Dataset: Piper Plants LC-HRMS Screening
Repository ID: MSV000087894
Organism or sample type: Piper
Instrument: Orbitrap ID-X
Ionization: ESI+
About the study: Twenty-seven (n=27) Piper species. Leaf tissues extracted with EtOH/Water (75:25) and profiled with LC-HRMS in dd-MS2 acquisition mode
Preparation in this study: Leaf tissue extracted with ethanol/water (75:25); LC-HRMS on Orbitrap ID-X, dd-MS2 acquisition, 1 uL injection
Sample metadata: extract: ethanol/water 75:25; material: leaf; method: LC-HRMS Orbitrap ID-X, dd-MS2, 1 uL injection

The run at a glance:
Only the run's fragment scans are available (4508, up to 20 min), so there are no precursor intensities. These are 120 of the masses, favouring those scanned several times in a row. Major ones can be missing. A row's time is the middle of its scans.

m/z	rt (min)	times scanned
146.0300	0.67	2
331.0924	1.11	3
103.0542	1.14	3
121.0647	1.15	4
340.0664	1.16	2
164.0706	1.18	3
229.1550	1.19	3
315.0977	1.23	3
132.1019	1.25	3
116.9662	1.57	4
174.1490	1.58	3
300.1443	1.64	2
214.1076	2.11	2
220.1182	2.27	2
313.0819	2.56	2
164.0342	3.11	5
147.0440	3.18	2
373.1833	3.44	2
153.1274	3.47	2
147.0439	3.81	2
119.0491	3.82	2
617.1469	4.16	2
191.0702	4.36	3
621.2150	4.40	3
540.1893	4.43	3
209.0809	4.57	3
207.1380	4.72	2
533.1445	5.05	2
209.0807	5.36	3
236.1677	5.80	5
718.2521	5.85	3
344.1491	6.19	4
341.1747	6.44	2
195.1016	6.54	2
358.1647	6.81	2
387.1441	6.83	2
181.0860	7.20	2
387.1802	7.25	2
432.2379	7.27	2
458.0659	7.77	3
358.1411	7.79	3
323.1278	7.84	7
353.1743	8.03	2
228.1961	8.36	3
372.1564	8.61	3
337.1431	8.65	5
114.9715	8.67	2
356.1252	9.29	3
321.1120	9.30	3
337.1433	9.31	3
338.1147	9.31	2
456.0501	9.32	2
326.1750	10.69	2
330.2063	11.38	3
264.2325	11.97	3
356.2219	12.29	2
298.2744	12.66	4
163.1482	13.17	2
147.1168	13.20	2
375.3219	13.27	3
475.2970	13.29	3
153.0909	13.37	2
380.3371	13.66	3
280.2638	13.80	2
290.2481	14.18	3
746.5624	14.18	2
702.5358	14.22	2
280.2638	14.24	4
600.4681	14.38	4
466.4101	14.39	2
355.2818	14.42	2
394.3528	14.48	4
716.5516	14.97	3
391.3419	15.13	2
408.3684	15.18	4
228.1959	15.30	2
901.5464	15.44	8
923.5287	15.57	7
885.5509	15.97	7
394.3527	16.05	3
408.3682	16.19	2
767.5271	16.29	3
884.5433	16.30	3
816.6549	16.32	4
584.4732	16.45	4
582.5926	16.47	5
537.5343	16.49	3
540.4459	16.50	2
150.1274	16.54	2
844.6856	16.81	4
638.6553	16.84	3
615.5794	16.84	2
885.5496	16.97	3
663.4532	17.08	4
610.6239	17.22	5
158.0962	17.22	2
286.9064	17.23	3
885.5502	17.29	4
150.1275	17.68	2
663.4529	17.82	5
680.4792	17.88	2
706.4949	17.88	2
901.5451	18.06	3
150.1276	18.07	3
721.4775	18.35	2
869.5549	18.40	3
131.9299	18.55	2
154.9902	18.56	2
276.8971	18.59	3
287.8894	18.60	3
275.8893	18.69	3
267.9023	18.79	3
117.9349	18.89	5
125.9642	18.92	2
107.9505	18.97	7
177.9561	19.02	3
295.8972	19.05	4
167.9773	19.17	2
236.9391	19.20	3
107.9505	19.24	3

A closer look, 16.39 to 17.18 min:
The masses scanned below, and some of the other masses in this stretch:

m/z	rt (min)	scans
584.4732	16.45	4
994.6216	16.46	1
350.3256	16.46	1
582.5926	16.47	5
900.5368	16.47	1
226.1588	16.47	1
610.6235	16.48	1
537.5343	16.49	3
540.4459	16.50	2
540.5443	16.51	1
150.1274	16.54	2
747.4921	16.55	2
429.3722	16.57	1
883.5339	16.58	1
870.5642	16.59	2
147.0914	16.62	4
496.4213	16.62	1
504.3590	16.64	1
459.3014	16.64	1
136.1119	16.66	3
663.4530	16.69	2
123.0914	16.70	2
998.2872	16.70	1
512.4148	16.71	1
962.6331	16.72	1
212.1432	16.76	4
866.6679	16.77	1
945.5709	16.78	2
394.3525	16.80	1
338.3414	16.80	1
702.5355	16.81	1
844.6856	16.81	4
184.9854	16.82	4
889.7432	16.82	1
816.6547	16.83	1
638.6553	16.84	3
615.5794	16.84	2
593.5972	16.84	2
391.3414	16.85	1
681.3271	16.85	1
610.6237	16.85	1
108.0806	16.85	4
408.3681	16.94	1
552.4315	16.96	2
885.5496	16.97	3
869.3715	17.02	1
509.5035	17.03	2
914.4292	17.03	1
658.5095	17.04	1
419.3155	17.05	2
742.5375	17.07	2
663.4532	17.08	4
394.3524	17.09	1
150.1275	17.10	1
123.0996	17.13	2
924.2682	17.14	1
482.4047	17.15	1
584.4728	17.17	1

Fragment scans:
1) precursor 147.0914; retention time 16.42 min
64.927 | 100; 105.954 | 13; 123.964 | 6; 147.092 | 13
Ion formula probably C9H11N2+. This spectrum alone may not be enough to confirm it. Some main peaks are unassigned, so the spectrum may be mixed.

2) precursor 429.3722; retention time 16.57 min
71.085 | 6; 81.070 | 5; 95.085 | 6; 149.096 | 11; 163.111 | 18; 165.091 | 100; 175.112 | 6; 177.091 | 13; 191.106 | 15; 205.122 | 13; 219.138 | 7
Composition C29H49O2+; not identified further. Confidence 0.96. Class: Prenol lipids.
Assigned peaks: 71.085 C5H11+; 81.070 C6H9+; 95.085 C7H11+; 149.096 C10H13O+; 163.111 C11H15O+; 165.091 C10H13O2+; 175.112 C12H15O+; 177.091 C11H13O2+; 191.106 C12H15O2+; 205.122 C13H17O2+; 219.138 C14H19O2+

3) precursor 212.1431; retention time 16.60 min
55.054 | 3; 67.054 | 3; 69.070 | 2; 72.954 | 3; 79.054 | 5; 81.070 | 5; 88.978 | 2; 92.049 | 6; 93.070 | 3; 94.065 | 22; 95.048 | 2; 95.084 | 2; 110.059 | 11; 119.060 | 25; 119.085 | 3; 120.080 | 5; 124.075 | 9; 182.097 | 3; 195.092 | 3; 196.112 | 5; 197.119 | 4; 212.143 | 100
Ion formula probably C15H18N+. Confidence 0.70.
Assigned peaks: 55.054 C4H7+ (loss of C11H11N); 67.054 C5H7+ (loss of C10H11N); 69.070 C5H9+ (loss of C10H9N); 79.054 C6H7+ (loss of C9H11N); 81.070 C6H9+ (loss of C9H9N); 92.049 C6H6N+ (loss of C9H12); 93.070 C7H9+ (loss of C8H9N); 94.065 C6H8N+ (loss of C9H10); 95.084 C7H11+ (loss of C8H7N); 119.085 C9H11+ (loss of C6H7N); 120.080 C8H10N+ (loss of C7H8); 182.097 C13H12N+ (loss of C2H6); 196.112 C14H14N+ (loss of CH4); 197.119 C14H15N+•; 212.143 C15H18N+ precursor

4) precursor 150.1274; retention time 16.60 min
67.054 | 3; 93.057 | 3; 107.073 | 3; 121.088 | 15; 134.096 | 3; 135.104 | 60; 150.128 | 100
Composition C10H16N+; not identified further. Confidence 1.00.
Assigned peaks: 67.054 C5H7+ (loss of C5H9N); 121.088 C8H11N+•; 134.096 C9H12N+ (loss of CH4); 135.104 C9H13N+•; 150.128 C10H16N+ precursor

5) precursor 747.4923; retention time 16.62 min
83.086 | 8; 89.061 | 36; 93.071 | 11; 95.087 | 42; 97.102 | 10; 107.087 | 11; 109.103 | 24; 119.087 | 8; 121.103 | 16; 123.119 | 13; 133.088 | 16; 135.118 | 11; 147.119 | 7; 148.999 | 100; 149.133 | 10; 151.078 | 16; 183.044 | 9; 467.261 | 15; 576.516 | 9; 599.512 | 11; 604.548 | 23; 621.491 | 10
Composition C41H73NaO8P+; not identified further. Another ion of the same compound would help confirm this.

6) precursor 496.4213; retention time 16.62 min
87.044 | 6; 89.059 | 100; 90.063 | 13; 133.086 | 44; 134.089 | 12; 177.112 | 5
[M+NH4]+ of C26H54O7; a weak lead is 3,6,9,12,15,18-Hexaoxadotriacontan-1-ol, CCCCCCCCCCCCCCOCCOCCOCCOCCOCCOCCO or something close to it. Confidence 0.51. Class: Organooxygen compounds.
Assigned peaks: 87.044 C4H7O2+
Candidates for C26H54O7 [M+NH4]+, with the chance of each: 3,6,9,12,15,18-Hexaoxadotriacontan-1-ol, CCCCCCCCCCCCCCOCCOCCOCCOCCOCCOCCO 0.28; other 0.72

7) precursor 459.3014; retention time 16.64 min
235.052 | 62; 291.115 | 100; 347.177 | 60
Ion formula probably C28H44O3P+. Confidence 0.67.
Assigned peaks: 235.052 C12H12O3P+; 291.115 C16H20O3P+ (loss of C12H24); 347.177 C20H28O3P+ (loss of C8H16)
Candidates for C28H43O3P [M+H]+, with the chance of each: bis(2,4-ditert-butylphenyl) hydrogen phosphite, CC(C)(C)c1ccc(OP(O)Oc2ccc(C(C)(C)C)cc2C(C)(C)C)c(C(C)(C)C)c1 0.15; bis(2-tert-butylphenyl) octyl phosphite, CCCCCCCCOP(Oc1ccccc1C(C)(C)C)Oc1ccccc1C(C)(C)C 0.03; other 0.82

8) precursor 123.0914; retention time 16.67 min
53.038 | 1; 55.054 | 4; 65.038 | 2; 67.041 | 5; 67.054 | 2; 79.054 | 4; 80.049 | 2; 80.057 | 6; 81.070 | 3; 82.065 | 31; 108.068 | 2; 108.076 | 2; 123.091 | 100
Formula candidates: C7H11N2+ 0.88. Top candidate: [M+H]+ of C7H10N2. Assuming C7H11N2+: assigned ions: 82.065 C5H8N+, 81.070 C6H9+, 80.049 C5H6N+, 79.054 C6H7+, 67.054 C5H7+, 65.038 C5H5+, 55.054 C4H7+, 53.038 C4H5+. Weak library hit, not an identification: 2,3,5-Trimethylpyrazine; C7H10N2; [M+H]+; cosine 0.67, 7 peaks.

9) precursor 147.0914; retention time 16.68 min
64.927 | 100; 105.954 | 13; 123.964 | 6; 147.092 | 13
Ion formula probably C9H11N2+. This spectrum alone may not be enough to confirm it. Some main peaks are unassigned, so the spectrum may be mixed.

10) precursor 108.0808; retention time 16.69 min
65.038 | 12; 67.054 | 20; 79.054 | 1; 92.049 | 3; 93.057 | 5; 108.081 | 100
Composition C7H10N+; not identified further. Confidence 1.00.
Assigned peaks: 65.038 C5H5+ (loss of C2H5N); 67.054 C5H7+ (loss of C2H3N); 79.054 C6H7+ (loss of CH3N); 92.049 C6H6N+ (loss of CH4); 93.057 C6H7N+•; 108.081 C7H10N+ precursor

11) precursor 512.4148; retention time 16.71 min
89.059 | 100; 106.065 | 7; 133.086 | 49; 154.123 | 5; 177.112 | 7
[M+NH4]+ of C26H54O8; a weak lead is Dodecylheptaglycol, CCCCCCCCCCCCOCCOCCOCCOCCOCCOCCOCCO or something close to it. Confidence 0.52. Class: Organooxygen compounds.
Assigned peaks: 89.059 C4H9O2+; 133.086 C6H13O3+; 154.123 C9H16NO+; 177.112 C8H17O4+
Candidates for C26H54O8 [M+NH4]+, with the chance of each: Dodecylheptaglycol, CCCCCCCCCCCCOCCOCCOCCOCCOCCOCCOCCO 0.34; other 0.66

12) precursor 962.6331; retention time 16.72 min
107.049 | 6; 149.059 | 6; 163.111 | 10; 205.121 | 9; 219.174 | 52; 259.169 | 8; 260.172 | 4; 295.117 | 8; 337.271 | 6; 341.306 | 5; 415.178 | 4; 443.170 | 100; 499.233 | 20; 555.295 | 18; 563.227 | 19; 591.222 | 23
Tentatively CC(C)(C)c1cc(CCC(=O)OCC(COC=O)(COC(=O)CCc2cc(C(C)(C)C)c(O)c(C(C)(C)C)c2)COC(=O)CCc2cc(C(C)(C)C)c(O)c(C(C)(C)C)c2)cc(C(C)(C)C)c1O (C57H84O11, [M+NH4]+). Confidence 0.59.
Assigned peaks: 107.049 C7H7O+; 149.059 C9H9O2+; 163.111 C11H15O+; 205.121 C13H17O2+; 219.174 C15H23O+; 259.169 C17H23O2+; 295.117 C15H19O6+; 341.306 C21H41O3+; 443.170 C24H27O8+; 499.233 C28H35O8+; 555.295 C32H43O8+; 563.227 C32H35O9+
Candidates for C57H84O11 [M+NH4]+, with the chance of each: CC(C)(C)c1cc(CCC(=O)OCC(COC=O)(COC(=O)CCc2cc(C(C)(C)C)c(O)c(C(C)(C)C)c2)COC(=O)CCc2cc(C(C)(C)C)c(O)c(C(C)(C)C)c2)cc(C(C)(C)C)c1O 0.59; other 0.41

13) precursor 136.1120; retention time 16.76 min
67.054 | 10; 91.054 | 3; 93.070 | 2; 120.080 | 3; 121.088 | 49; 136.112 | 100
Composition C9H14N+; not identified further. Confidence 1.00.
Assigned peaks: 67.054 C5H7+ (loss of C4H7N); 91.054 C7H7+ (loss of C2H7N); 93.070 C7H9+ (loss of C2H5N); 120.080 C8H10N+ (loss of CH4); 121.088 C8H11N+•; 136.112 C9H14N+ precursor

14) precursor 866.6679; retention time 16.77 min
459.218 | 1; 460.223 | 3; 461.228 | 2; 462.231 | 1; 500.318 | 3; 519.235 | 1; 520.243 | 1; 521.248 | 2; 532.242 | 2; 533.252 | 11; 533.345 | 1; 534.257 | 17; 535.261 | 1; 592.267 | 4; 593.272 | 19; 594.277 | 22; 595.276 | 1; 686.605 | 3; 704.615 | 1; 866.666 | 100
Composition C48H93NNaO10+; not identified further. Another ion of the same compound would help confirm this.

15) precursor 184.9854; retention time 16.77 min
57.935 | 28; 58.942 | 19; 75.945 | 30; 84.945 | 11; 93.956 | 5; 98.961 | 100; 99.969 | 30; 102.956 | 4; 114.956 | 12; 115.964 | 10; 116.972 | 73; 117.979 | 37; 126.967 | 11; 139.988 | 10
Reads as inorganic or metal-containing ion. Confidence 0.80.

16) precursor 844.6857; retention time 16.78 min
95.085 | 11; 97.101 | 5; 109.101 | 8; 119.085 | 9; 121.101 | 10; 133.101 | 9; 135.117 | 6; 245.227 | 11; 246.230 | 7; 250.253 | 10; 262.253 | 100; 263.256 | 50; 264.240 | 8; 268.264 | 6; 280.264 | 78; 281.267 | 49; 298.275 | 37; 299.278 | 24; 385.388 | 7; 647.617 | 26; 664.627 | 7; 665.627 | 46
C48H94NO10+; most likely C48H93NO10 as [M+H]+. No structure assigned. A better scan would help confirm this. Confidence 0.86.
Assigned peaks: 95.085 C7H11+; 97.101 C7H13+; 109.101 C8H13+; 119.085 C9H11+; 121.101 C9H13+; 133.101 C10H13+; 135.117 C10H15+; 245.227 C18H29+; 250.253 C17H32N+; 262.253 C18H32N+; 280.264 C18H34NO+; 298.275 C18H36NO2+

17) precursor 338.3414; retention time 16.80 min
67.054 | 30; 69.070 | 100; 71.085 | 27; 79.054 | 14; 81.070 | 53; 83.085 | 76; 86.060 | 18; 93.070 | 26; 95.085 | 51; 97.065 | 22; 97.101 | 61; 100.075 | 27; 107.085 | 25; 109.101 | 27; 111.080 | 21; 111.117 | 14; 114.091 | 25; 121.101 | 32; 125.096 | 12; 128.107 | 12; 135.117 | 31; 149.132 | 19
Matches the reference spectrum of FA 22:1 amide: C22H43NO, ion [M+H]+. Class: fatty acid amide.
Assigned peaks: 67.054 C5H7+; 69.070 C5H9+; 71.085 C5H11+; 81.070 C6H9+; 83.085 C6H11+; 86.060 C4H8NO+; 93.070 C7H9+; 95.085 C7H11+; 97.065 C6H9O+; 97.101 C7H13+; 100.075 C5H10NO+; 107.085 C8H11+; 109.101 C8H13+; 111.080 C7H11O+; 111.117 C8H15+; 114.091 C6H12NO+; 121.101 C9H13+; 125.096 C8H13O+; 128.107 C7H14NO+; 135.117 C10H15+; 149.132 C11H17+

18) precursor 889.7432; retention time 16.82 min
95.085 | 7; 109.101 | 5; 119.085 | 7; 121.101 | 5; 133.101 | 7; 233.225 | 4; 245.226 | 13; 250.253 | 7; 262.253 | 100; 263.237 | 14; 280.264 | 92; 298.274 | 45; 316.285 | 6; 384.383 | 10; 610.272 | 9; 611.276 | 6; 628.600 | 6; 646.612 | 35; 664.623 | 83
Small ions: 133.101 C10H13+, 121.101 C9H13+, 119.085 C9H11+, 95.085 C7H11+.

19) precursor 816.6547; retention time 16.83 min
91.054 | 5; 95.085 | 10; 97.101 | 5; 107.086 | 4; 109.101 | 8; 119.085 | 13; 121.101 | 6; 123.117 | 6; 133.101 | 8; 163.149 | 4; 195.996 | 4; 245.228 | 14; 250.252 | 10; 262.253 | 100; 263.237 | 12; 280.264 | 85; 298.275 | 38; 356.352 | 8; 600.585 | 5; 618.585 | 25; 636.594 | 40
[M+H]+ of HexCer 40:1;O4, C46H89NO10. Confidence 0.90.
Assigned peaks: 91.054 C7H7+; 95.085 C7H11+; 97.101 C7H13+; 107.086 C8H11+; 109.101 C8H13+; 119.085 C9H11+; 121.101 C9H13+; 123.117 C9H15+; 133.101 C10H13+; 250.252 C17H32N+; 262.253 C18H32N+; 263.237 C18H31O+; 356.352 C22H46NO2+; 636.594 C40H78NO4+ (loss of C6H12O6)

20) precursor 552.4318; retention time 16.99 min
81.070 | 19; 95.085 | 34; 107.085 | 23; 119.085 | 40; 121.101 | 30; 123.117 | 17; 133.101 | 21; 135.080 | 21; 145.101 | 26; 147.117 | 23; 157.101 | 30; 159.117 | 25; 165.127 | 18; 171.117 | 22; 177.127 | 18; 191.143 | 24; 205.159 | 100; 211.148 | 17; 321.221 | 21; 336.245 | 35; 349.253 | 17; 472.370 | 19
Small ions: 171.117 C13H15+, 165.127 C11H17O+, 159.117 C12H15+, 157.101 C12H13+, 147.117 C11H15+, 145.101 C11H13+, 135.080 C9H11O+, 133.101 C10H13+, 123.117 C9H15+, 121.101 C9H13+, 119.085 C9H11+, 107.085 C8H11+, 95.085 C7H11+, 81.070 C6H9+.

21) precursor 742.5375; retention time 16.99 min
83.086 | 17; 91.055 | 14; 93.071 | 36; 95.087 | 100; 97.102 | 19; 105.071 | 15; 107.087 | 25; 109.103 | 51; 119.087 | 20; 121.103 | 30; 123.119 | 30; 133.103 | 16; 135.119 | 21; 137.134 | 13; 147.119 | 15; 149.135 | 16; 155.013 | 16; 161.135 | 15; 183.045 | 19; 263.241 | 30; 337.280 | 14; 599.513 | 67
Composition C41H77NO8P+; not identified further.

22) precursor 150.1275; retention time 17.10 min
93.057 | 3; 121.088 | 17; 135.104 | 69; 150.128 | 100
Composition C10H16N+; not identified further. Confidence 1.00.
Assigned peaks: 121.088 C8H11N+•; 135.104 C9H13N+•; 150.128 C10H16N+ precursor

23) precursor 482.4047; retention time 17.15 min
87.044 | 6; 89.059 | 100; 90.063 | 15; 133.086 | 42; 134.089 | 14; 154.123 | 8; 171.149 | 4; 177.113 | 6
C25H56NO7+; most likely C25H52O7 as [M+NH4]+. No structure assigned. Confidence 0.96.
Assigned peaks: 87.044 C4H7O2+; 154.123 C9H16NO+
Candidates for C25H52O7 [M+NH4]+, with the chance of each: CCCCCCCCCCCCCOCCOCCOCCOCCOCCOCCO 0.35; other 0.65

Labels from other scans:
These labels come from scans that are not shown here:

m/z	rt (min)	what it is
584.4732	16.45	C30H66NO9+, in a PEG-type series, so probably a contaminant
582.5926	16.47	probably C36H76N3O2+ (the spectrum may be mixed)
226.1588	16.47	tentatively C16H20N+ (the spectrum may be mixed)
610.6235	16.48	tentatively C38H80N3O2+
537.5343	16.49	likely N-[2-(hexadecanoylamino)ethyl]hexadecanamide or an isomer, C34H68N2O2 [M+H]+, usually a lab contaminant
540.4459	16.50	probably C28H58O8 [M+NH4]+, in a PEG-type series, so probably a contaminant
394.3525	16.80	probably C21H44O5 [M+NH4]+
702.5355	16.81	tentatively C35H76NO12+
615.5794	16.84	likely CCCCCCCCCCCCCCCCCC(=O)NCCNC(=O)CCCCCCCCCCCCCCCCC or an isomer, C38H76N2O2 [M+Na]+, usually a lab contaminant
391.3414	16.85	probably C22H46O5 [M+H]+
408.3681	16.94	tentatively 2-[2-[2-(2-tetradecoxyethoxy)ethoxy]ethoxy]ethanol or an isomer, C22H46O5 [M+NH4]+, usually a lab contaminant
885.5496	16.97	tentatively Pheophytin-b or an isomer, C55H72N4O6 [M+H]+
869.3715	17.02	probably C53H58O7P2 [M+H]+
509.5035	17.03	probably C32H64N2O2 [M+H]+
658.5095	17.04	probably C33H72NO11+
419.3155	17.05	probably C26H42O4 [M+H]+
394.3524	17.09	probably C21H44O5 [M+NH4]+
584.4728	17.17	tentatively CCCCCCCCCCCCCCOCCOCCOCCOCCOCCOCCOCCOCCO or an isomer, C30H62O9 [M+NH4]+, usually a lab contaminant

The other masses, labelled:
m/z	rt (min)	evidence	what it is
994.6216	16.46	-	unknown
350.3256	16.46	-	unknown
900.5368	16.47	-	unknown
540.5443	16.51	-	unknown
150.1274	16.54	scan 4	C10H16N+
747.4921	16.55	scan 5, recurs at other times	probably C41H73NaO8P+ (perhaps background, or a peak's tail)
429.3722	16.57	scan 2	C29H49O2+
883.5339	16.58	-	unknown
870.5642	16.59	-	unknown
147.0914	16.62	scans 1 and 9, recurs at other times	tentatively C9H11N2+ (the spectrum may be mixed) (perhaps background, or a peak's tail)
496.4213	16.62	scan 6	tentatively 3,6,9,12,15,18-Hexaoxadotriacontan-1-ol or an isomer, C26H54O7 [M+NH4]+, usually a lab contaminant
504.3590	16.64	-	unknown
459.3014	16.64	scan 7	tentatively C28H44O3P+
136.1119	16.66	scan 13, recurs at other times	C9H14N+ (perhaps background, or a peak's tail)
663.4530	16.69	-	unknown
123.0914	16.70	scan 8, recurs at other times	unknown (perhaps background, or a peak's tail)
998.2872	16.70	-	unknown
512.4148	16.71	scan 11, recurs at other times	tentatively Dodecylheptaglycol or an isomer, C26H54O8 [M+NH4]+, usually a lab contaminant (perhaps background, or a peak's tail)
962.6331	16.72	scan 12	tentatively CC(C)(C)c1cc(CCC(=O)OCC(COC=O)(COC(=O)CCc2cc(C(C)(C)C)c(O)c(C(C)(C)C)c2)COC(=O)CCc2cc(C(C)(C)C)c(O)c(C(C)(C)C)c2)cc(C(C)(C)C)c1O, C57H84O11 [M+NH4]+, usually a lab contaminant
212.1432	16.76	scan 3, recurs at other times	tentatively C15H18N+ (perhaps background, or a peak's tail)
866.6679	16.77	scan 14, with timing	probably [M+Na]+ of the molecule that gives 844.6856 (C48H93NO10)
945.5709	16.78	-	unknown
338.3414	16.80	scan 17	putatively FA 22:1 amide, C22H43NO [M+H]+, usually a lab contaminant
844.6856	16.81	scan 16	probably C48H93NO10 [M+H]+
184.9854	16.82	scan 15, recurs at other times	probably an inorganic or metal-containing ion (perhaps background, or a peak's tail)
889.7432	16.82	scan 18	unknown
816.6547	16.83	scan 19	HexCer 40:1;O4, C46H89NO10 [M+H]+
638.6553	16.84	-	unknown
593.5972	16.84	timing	probably [M+H]+ of the molecule that gives 615.5794 (C38H76N2O2), usually a lab contaminant
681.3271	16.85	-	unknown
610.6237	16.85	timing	probably [M+NH4]+ of the molecule that gives 615.5794 (C38H76N2O2), usually a lab contaminant
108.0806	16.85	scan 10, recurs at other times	C7H10N+ (perhaps background, or a peak's tail)
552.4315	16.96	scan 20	unknown
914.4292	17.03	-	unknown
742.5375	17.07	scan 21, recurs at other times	probably C41H77NO8P+ (perhaps background, or a peak's tail)
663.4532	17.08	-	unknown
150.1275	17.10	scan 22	C10H16N+
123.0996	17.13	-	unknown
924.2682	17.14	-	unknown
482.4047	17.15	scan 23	probably C25H52O7 [M+NH4]+

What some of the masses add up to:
- At 16.81 min, 2 masses probably come from one molecule, C48H93NO10: 844.6856 [M+H]+ and 866.6679 [M+Na]+.
- At 16.84 min, 3 masses probably come from one molecule, likely CCCCCCCCCCCCCCCCCC(=O)NCCNC(=O)CCCCCCCCCCCCCCCCC or an isomer (C38H76N2O2), usually a lab contaminant: 615.5794 [M+Na]+, 593.5972 [M+H]+ and 610.6237 [M+NH4]+.